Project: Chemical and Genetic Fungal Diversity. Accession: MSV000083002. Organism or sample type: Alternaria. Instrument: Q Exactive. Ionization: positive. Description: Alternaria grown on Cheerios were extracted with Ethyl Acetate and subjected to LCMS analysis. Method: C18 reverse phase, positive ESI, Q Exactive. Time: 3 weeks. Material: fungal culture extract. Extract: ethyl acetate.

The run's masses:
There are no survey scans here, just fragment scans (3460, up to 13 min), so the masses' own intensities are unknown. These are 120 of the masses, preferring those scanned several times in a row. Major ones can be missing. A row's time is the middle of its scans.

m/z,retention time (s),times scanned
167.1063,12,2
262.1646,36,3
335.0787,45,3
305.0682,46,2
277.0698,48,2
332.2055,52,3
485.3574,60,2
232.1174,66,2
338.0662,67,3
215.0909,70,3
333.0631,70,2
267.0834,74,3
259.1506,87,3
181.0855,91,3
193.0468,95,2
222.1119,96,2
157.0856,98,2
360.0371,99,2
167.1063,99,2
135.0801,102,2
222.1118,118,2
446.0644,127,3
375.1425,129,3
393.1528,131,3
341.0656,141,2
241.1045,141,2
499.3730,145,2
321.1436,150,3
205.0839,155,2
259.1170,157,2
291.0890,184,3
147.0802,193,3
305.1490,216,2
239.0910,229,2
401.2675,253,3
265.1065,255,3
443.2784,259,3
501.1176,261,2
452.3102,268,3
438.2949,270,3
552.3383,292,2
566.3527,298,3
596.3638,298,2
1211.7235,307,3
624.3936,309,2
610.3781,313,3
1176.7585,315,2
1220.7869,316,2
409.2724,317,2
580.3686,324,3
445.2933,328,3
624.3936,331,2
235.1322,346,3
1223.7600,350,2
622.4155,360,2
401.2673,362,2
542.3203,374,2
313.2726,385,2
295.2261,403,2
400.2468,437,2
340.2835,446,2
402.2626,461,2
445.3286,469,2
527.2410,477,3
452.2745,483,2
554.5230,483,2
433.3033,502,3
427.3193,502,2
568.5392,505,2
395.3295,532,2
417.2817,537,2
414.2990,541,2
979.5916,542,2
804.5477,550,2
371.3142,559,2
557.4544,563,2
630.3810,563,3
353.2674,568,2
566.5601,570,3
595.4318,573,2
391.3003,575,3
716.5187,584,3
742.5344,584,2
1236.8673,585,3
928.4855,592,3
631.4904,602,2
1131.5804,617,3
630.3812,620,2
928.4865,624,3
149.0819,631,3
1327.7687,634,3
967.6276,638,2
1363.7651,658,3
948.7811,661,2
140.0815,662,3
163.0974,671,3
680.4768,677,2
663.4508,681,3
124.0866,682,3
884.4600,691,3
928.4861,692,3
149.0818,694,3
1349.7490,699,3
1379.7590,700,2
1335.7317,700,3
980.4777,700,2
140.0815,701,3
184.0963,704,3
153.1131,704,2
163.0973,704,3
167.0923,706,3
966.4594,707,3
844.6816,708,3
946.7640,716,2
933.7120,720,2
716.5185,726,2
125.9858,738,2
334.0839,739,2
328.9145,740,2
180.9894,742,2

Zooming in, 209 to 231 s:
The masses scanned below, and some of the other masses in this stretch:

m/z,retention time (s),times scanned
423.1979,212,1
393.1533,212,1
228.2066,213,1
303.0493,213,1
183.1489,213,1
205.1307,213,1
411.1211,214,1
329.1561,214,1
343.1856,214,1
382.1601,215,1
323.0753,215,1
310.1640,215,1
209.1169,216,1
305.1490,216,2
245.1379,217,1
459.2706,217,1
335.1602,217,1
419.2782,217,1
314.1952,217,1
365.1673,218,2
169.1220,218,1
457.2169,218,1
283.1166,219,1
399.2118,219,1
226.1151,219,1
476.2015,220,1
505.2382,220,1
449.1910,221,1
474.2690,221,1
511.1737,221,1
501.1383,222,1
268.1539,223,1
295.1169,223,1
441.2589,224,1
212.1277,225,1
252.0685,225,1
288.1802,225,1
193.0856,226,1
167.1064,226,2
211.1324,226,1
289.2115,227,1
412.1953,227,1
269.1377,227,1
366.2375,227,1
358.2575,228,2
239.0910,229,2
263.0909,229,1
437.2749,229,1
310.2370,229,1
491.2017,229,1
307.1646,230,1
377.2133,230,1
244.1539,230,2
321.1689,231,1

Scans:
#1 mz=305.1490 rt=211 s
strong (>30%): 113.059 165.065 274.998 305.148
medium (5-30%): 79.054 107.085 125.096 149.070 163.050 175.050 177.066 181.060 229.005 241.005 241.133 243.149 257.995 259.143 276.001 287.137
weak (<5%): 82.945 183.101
Best ion formula, uncertain: C16H21N2O4+.
Ranked candidates for C16H20N2O4 [M+H]+:
  O=C(O)Cc1cc([N+](=O)[O-])ccc1N1CC2CCCCC2C1 6%
  O=C1CC2OCC=C3CN4CCC5(C(=O)O)C(N1)C2C3CC45 4%
  other 90%
Peaks:
  305.148: precursor
  287.137: C16H19N2O3+
  259.143: C15H19N2O2+
  243.149: C15H19N2O+
  241.133: C15H17N2O+
  183.101: C10H15O3+
  181.060: C8H9N2O3+
  177.066: C9H9N2O2+
  175.050: C9H7N2O2+
  165.065: C8H9N2O2+
  163.050: C8H7N2O2+
  149.070: C8H9N2O+
  125.096: C8H13O+
  113.059: C6H9O2+
  107.085: C8H11+
  79.054: C6H7+

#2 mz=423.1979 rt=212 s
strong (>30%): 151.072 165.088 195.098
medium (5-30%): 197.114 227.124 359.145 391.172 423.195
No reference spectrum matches. Formula: undetermined.

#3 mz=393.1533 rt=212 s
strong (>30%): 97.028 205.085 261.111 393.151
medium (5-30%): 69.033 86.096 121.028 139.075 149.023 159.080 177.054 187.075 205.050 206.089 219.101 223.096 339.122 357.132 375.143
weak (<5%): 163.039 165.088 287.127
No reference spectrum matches. Formula: undetermined. Neutral losses: H2O to 375.143, 2 H2O to 357.132, 3 H2O to 339.122, C5H8O4 to 261.111. Fragments with one fitting formula: 97.028 C5H5O2+, 86.096 C5H12N+, 69.033 C4H5O+.

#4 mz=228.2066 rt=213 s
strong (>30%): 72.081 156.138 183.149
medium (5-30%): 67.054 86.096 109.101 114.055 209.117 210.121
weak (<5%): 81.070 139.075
Composition C12H26N3O+; not identified further. A better scan would help confirm this.
Peaks:
  183.149: C10H19N2O+
  156.138: C9H18NO+
  109.101: C8H13+
  86.096: C5H12N+
  81.070: C6H9+
  72.081: C4H10N+
  67.054: C5H7+

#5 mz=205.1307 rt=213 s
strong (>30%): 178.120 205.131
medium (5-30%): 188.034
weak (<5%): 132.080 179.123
Best ion formula, uncertain: C10H18N2NaO+.
Peaks:
  205.131: precursor
  178.120: C9H17NNaO+
  132.080: C9H10N+

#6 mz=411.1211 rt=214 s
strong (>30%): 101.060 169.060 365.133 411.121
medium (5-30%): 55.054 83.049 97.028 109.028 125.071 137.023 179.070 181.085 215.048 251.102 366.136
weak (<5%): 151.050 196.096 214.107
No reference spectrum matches. Formula candidates: C18H23N2O7S+ 0.67. The first would be C18H22N2O7S as [M+H]+. Under C18H23N2O7S+: assigned product ions: 365.133 C17H21N2O7+, 251.102 C12H15N2O4+, 214.107 C10H16NO4+, 196.096 C10H14NO3+, 181.085 C10H13O3+, 179.070 C10H11O3+, 169.060 C7H9N2O3+, 151.050 C7H7N2O2+, 137.023 C7H5O3+, 125.071 C6H9N2O+, 109.028 C6H5O2+, 101.060 C5H9O2+, 97.028 C5H5O2+, 83.049 C5H7O+, 55.054 C4H7+.

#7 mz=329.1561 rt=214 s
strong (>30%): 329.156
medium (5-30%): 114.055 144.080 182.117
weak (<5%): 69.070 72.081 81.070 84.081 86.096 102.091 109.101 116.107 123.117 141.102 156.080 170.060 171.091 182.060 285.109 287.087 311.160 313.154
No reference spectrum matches. Formula: undetermined. Fragments with one fitting formula: 156.080 C11H10N+, 123.117 C9H15+, 116.107 C6H14NO+, 114.055 C5H8NO2+, 109.101 C8H13+, 102.091 C5H12NO+, 86.096 C5H12N+, 84.081 C5H10N+, 81.070 C6H9+, 72.081 C4H10N+, 69.070 C5H9+.

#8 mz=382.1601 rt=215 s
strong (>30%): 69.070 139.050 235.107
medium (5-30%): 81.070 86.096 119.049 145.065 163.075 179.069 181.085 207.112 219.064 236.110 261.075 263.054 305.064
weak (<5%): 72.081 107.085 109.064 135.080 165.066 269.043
Best ion formula, uncertain: C20H25NNaO5+. A better scan would help confirm this.

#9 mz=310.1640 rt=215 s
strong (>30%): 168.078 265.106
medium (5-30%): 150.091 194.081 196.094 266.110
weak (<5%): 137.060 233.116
Ion C16H24NO5+, likely [M+NH4]+ of C16H20O5; structure open.
Peaks:
  265.106: C14H17O5+
  233.116: C14H17O3+
  194.081: C10H12NO3+
  168.078: C9H12O3+•
  150.091: C9H12NO+
  137.060: C8H9O2+

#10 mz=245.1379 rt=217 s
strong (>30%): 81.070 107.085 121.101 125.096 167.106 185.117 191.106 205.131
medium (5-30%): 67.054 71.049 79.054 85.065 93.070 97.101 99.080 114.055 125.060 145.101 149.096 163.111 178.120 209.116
Best ion formula, uncertain: C12H21O5+.
Peaks:
  209.116: C12H17O3+
  191.106: C12H15O2+
  185.117: C10H17O3+
  167.106: C10H15O2+
  163.111: C11H15O+
  149.096: C10H13O+
  145.101: C11H13+
  125.096: C8H13O+
  125.060: C7H9O2+
  121.101: C9H13+
  107.085: C8H11+
  99.080: C6H11O+
  97.101: C7H13+
  93.070: C7H9+
  85.065: C5H9O+
  81.070: C6H9+
  79.054: C6H7+
  71.049: C4H7O+
  67.054: C5H7+

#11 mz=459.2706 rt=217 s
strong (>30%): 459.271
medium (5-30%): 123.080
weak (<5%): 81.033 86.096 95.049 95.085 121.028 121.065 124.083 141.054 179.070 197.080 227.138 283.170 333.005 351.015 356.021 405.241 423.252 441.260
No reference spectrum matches. Formula: undetermined. Neutral losses: H2O to 441.260. Fragments with one fitting formula: 123.080 C8H11O+, 95.085 C7H11+, 95.049 C6H7O+, 86.096 C5H12N+, 81.033 C5H5O+.

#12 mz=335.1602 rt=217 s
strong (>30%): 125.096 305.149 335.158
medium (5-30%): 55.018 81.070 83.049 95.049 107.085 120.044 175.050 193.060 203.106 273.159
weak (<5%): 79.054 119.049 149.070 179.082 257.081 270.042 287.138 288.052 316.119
Best ion formula, uncertain: C17H23N2O5+.
Peaks:
  335.158: precursor
  305.149: C16H21N2O4+
  287.138: C16H19N2O3+
  273.159: C16H21N2O2+
  257.081: C15H13O4+
  203.106: C13H15O2+
  193.060: C9H9N2O3+
  179.082: C9H11N2O2+
  175.050: C9H7N2O2+
  149.070: C8H9N2O+
  125.096: C8H13O+
  120.044: C7H6NO+
  119.049: C8H7O+
  107.085: C8H11+
  95.049: C6H7O+
  83.049: C5H7O+
  81.070: C6H9+
  79.054: C6H7+
  55.018: C3H3O+

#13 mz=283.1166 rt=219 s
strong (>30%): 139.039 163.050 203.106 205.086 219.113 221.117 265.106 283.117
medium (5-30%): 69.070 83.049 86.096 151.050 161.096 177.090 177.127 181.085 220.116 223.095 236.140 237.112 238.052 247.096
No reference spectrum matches. Formula: undetermined. Neutral losses: H2O to 265.106, 2 H2O to 247.096, CH2O2 to 237.112, C2H4O2 to 223.095. Fragments with one fitting formula: 139.039 C7H7O3+, 86.096 C5H12N+, 83.049 C5H7O+, 69.070 C5H9+.

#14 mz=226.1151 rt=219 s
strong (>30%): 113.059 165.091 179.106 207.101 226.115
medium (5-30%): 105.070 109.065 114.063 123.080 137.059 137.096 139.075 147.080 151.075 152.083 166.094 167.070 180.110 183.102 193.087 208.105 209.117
Ion C12H17O4+, likely [M+H]+ of C12H16O4; structure open. What was isolated is the M+1 isotope of that ion.

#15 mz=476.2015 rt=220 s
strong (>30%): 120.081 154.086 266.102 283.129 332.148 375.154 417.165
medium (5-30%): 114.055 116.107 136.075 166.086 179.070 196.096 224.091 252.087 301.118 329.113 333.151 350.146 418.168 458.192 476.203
Best ion formula, uncertain: C23H30N3O8+.
Peaks:
  476.203: precursor
  458.192: C23H28N3O7+
  417.165: C21H25N2O7+
  375.154: C19H23N2O6+
  350.146: C17H22N2O6+•
  332.148: C18H22NO5+
  329.113: C17H17N2O5+
  301.118: C16H17N2O4+
  283.129: C13H19N2O5+
  266.102: C13H16NO5+
  252.087: C12H14NO5+
  224.091: C11H14NO4+
  196.096: C10H14NO3+
  179.070: C10H11O3+
  166.086: C9H12NO2+
  154.086: C8H12NO2+
  136.075: C8H10NO+
  120.081: C8H10N+
  116.107: C6H14NO+
  114.055: C5H8NO2+

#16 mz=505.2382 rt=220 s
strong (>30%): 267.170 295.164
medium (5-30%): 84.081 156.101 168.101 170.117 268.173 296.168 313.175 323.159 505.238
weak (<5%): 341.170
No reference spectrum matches. Formula candidates: C23H41N2O6S2+ 0.69. The first would be C23H40N2O6S2 as [M+H]+. Under C23H41N2O6S2+: fragments: 295.164 C15H23N2O4+, 267.170 C14H23N2O3+, 170.117 C9H16NO2+, 168.101 C9H14NO2+, 156.101 C8H14NO2+, 84.081 C5H10N+.

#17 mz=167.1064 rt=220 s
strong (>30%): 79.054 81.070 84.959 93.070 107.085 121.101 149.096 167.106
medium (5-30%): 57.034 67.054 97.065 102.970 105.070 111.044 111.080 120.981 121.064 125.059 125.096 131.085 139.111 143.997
Composition C10H15O2+; not identified further.
Peaks:
  167.106: precursor
  149.096: C10H13O+
  139.111: C9H15O+
  131.085: C10H11+
  125.096: C8H13O+
  125.059: C7H9O2+
  121.101: C9H13+
  121.064: C8H9O+
  111.080: C7H11O+
  111.044: C6H7O2+
  107.085: C8H11+
  105.070: C8H9+
  97.065: C6H9O+
  93.070: C7H9+
  81.070: C6H9+
  79.054: C6H7+
  67.054: C5H7+
  57.034: C3H5O+

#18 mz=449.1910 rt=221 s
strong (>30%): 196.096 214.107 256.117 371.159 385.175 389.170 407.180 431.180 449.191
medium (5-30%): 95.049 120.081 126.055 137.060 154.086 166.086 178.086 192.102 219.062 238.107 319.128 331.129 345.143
Ion C22H29N2O8+, likely [M+H]+ of C22H28N2O8; structure open.
Peaks:
  449.191: precursor
  431.180: C22H27N2O7+
  407.180: C20H27N2O7+
  389.170: C20H25N2O6+
  385.175: C21H25N2O5+
  371.159: C20H23N2O5+
  345.143: C18H21N2O5+
  331.129: C17H19N2O5+
  319.128: C16H19N2O5+
  256.117: C12H18NO5+
  238.107: C12H16NO4+
  214.107: C10H16NO4+
  196.096: C10H14NO3+
  192.102: C11H14NO2+
  178.086: C10H12NO2+
  166.086: C9H12NO2+
  154.086: C8H12NO2+
  137.060: C8H9O2+
  126.055: C6H8NO2+
  120.081: C8H10N+
  95.049: C6H7O+

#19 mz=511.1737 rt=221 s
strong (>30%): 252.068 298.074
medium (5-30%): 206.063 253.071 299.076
Ion C23H31N2O9S+, likely [M+H]+ of C23H30N2O9S; structure open. A better scan would help confirm this.
Ranked candidates for C23H30N2O9S [M+H]+:
  CC(=O)NC(CSC1CCCC(C)OC(=O)Cc2cc(O)cc(O)c2C(=O)C1)C(=O)NCC(=O)O (in silico) 16%
  other 84%
Peaks:
  298.074: C13H16NO5S+
  252.068: C12H14NO3S+
  206.063: C11H12NOS+

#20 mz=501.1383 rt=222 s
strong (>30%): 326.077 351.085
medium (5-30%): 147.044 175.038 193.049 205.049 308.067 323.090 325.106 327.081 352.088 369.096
Ion C25H25O11+, likely [M+H]+ of C25H24O11; structure open.
Peaks:
  369.096: C20H17O7+
  351.085: C20H15O6+
  326.077: C18H14O6+•
  325.106: C19H17O5+
  323.090: C19H15O5+
  205.049: C11H9O4+
  193.049: C10H9O4+
  175.038: C10H7O3+
  147.044: C9H7O2+

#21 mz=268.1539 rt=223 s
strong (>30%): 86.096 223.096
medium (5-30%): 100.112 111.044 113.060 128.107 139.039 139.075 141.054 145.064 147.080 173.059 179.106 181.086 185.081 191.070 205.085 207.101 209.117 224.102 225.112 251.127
Composition C14H22NO4+; not identified further.
Peaks:
  251.127: C14H19O4+
  225.112: C12H17O4+
  223.096: C12H15O4+
  209.117: C12H17O3+
  207.101: C12H15O3+
  205.085: C12H13O3+
  191.070: C11H11O3+
  185.081: C9H13O4+
  181.086: C10H13O3+
  179.106: C11H15O2+
  173.059: C11H9O2+
  147.080: C10H11O+
  145.064: C10H9O+
  141.054: C7H9O3+
  139.075: C8H11O2+
  139.039: C7H7O3+
  113.060: C6H9O2+
  111.044: C6H7O2+

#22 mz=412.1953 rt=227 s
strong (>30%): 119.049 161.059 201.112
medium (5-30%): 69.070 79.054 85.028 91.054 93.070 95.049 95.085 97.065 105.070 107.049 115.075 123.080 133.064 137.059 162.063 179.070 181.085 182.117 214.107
Composition C20H30NO8+; not identified further.
Peaks:
  214.107: C10H16NO4+
  201.112: C10H17O4+
  182.117: C10H16NO2+
  181.085: C10H13O3+
  179.070: C10H11O3+
  161.059: C10H9O2+
  137.059: C8H9O2+
  133.064: C9H9O+
  123.080: C8H11O+
  119.049: C8H7O+
  115.075: C6H11O2+
  107.049: C7H7O+
  105.070: C8H9+
  97.065: C6H9O+
  95.085: C7H11+
  95.049: C6H7O+
  93.070: C7H9+
  91.054: C7H7+
  85.028: C4H5O2+
  79.054: C6H7+
  69.070: C5H9+

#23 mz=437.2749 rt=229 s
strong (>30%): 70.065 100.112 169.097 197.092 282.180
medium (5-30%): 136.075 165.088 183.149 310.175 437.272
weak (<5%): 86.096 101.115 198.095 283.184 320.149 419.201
Ion C22H37N4O5+, likely [M+H]+ of C22H36N4O5; structure open.
Peaks:
  437.272: precursor
  320.149: C17H22NO5+
  310.175: C15H24N3O4+
  282.180: C14H24N3O3+
  197.092: C9H13N2O3+
  183.149: C10H19N2O+
  169.097: C8H13N2O2+
  136.075: C8H10NO+
  100.112: C6H14N+
  86.096: C5H12N+
  70.065: C4H8N+

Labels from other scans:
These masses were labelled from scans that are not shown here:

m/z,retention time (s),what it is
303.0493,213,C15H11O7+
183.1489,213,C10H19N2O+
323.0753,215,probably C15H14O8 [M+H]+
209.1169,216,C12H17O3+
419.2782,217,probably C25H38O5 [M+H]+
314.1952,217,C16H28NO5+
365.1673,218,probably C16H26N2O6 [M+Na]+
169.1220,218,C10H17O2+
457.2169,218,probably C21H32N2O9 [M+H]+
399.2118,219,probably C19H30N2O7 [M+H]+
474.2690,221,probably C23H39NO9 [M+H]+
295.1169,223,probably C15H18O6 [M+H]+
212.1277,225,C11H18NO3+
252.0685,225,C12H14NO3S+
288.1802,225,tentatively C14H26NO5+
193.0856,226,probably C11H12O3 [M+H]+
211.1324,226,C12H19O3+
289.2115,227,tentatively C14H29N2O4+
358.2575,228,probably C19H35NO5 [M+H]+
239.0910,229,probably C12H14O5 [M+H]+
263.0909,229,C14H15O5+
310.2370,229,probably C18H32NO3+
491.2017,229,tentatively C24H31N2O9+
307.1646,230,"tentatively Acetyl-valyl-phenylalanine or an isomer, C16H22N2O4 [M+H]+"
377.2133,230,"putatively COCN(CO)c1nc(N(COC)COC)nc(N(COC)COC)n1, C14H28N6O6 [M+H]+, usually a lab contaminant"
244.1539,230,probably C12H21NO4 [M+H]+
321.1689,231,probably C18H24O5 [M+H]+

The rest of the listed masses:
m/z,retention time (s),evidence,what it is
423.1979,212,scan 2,no label
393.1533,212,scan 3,no label
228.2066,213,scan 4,probably C12H26N3O+
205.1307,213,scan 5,tentatively C10H18N2NaO+
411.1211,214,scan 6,no label
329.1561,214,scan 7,no label
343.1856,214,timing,probably [M+H]+ of the molecule that gives 365.1673 (C16H26N2O6)
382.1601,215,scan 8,tentatively C20H25NNaO5+
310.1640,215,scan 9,probably C16H20O5 [M+NH4]+
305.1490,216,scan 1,tentatively C16H21N2O4+
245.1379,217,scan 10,tentatively C12H21O5+
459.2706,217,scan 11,no label
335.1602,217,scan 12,tentatively C17H23N2O5+
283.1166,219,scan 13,no label
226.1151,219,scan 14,perhaps an isotope peak of C12H17O4+
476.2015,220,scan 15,tentatively C23H30N3O8+
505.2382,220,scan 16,no label
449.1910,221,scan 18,probably C22H28N2O8 [M+H]+
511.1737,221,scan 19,probably C23H30N2O9S [M+H]+
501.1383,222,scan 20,probably C25H24O11 [M+H]+
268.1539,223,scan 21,C14H22NO4+
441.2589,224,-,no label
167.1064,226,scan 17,C10H15O2+
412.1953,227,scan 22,C20H30NO8+
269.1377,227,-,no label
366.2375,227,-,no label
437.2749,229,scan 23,probably C22H36N4O5 [M+H]+

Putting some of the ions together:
- At 218 s, 2 masses probably come from one molecule, C16H26N2O6: 365.1673 [M+Na]+ and 343.1856 [M+H]+.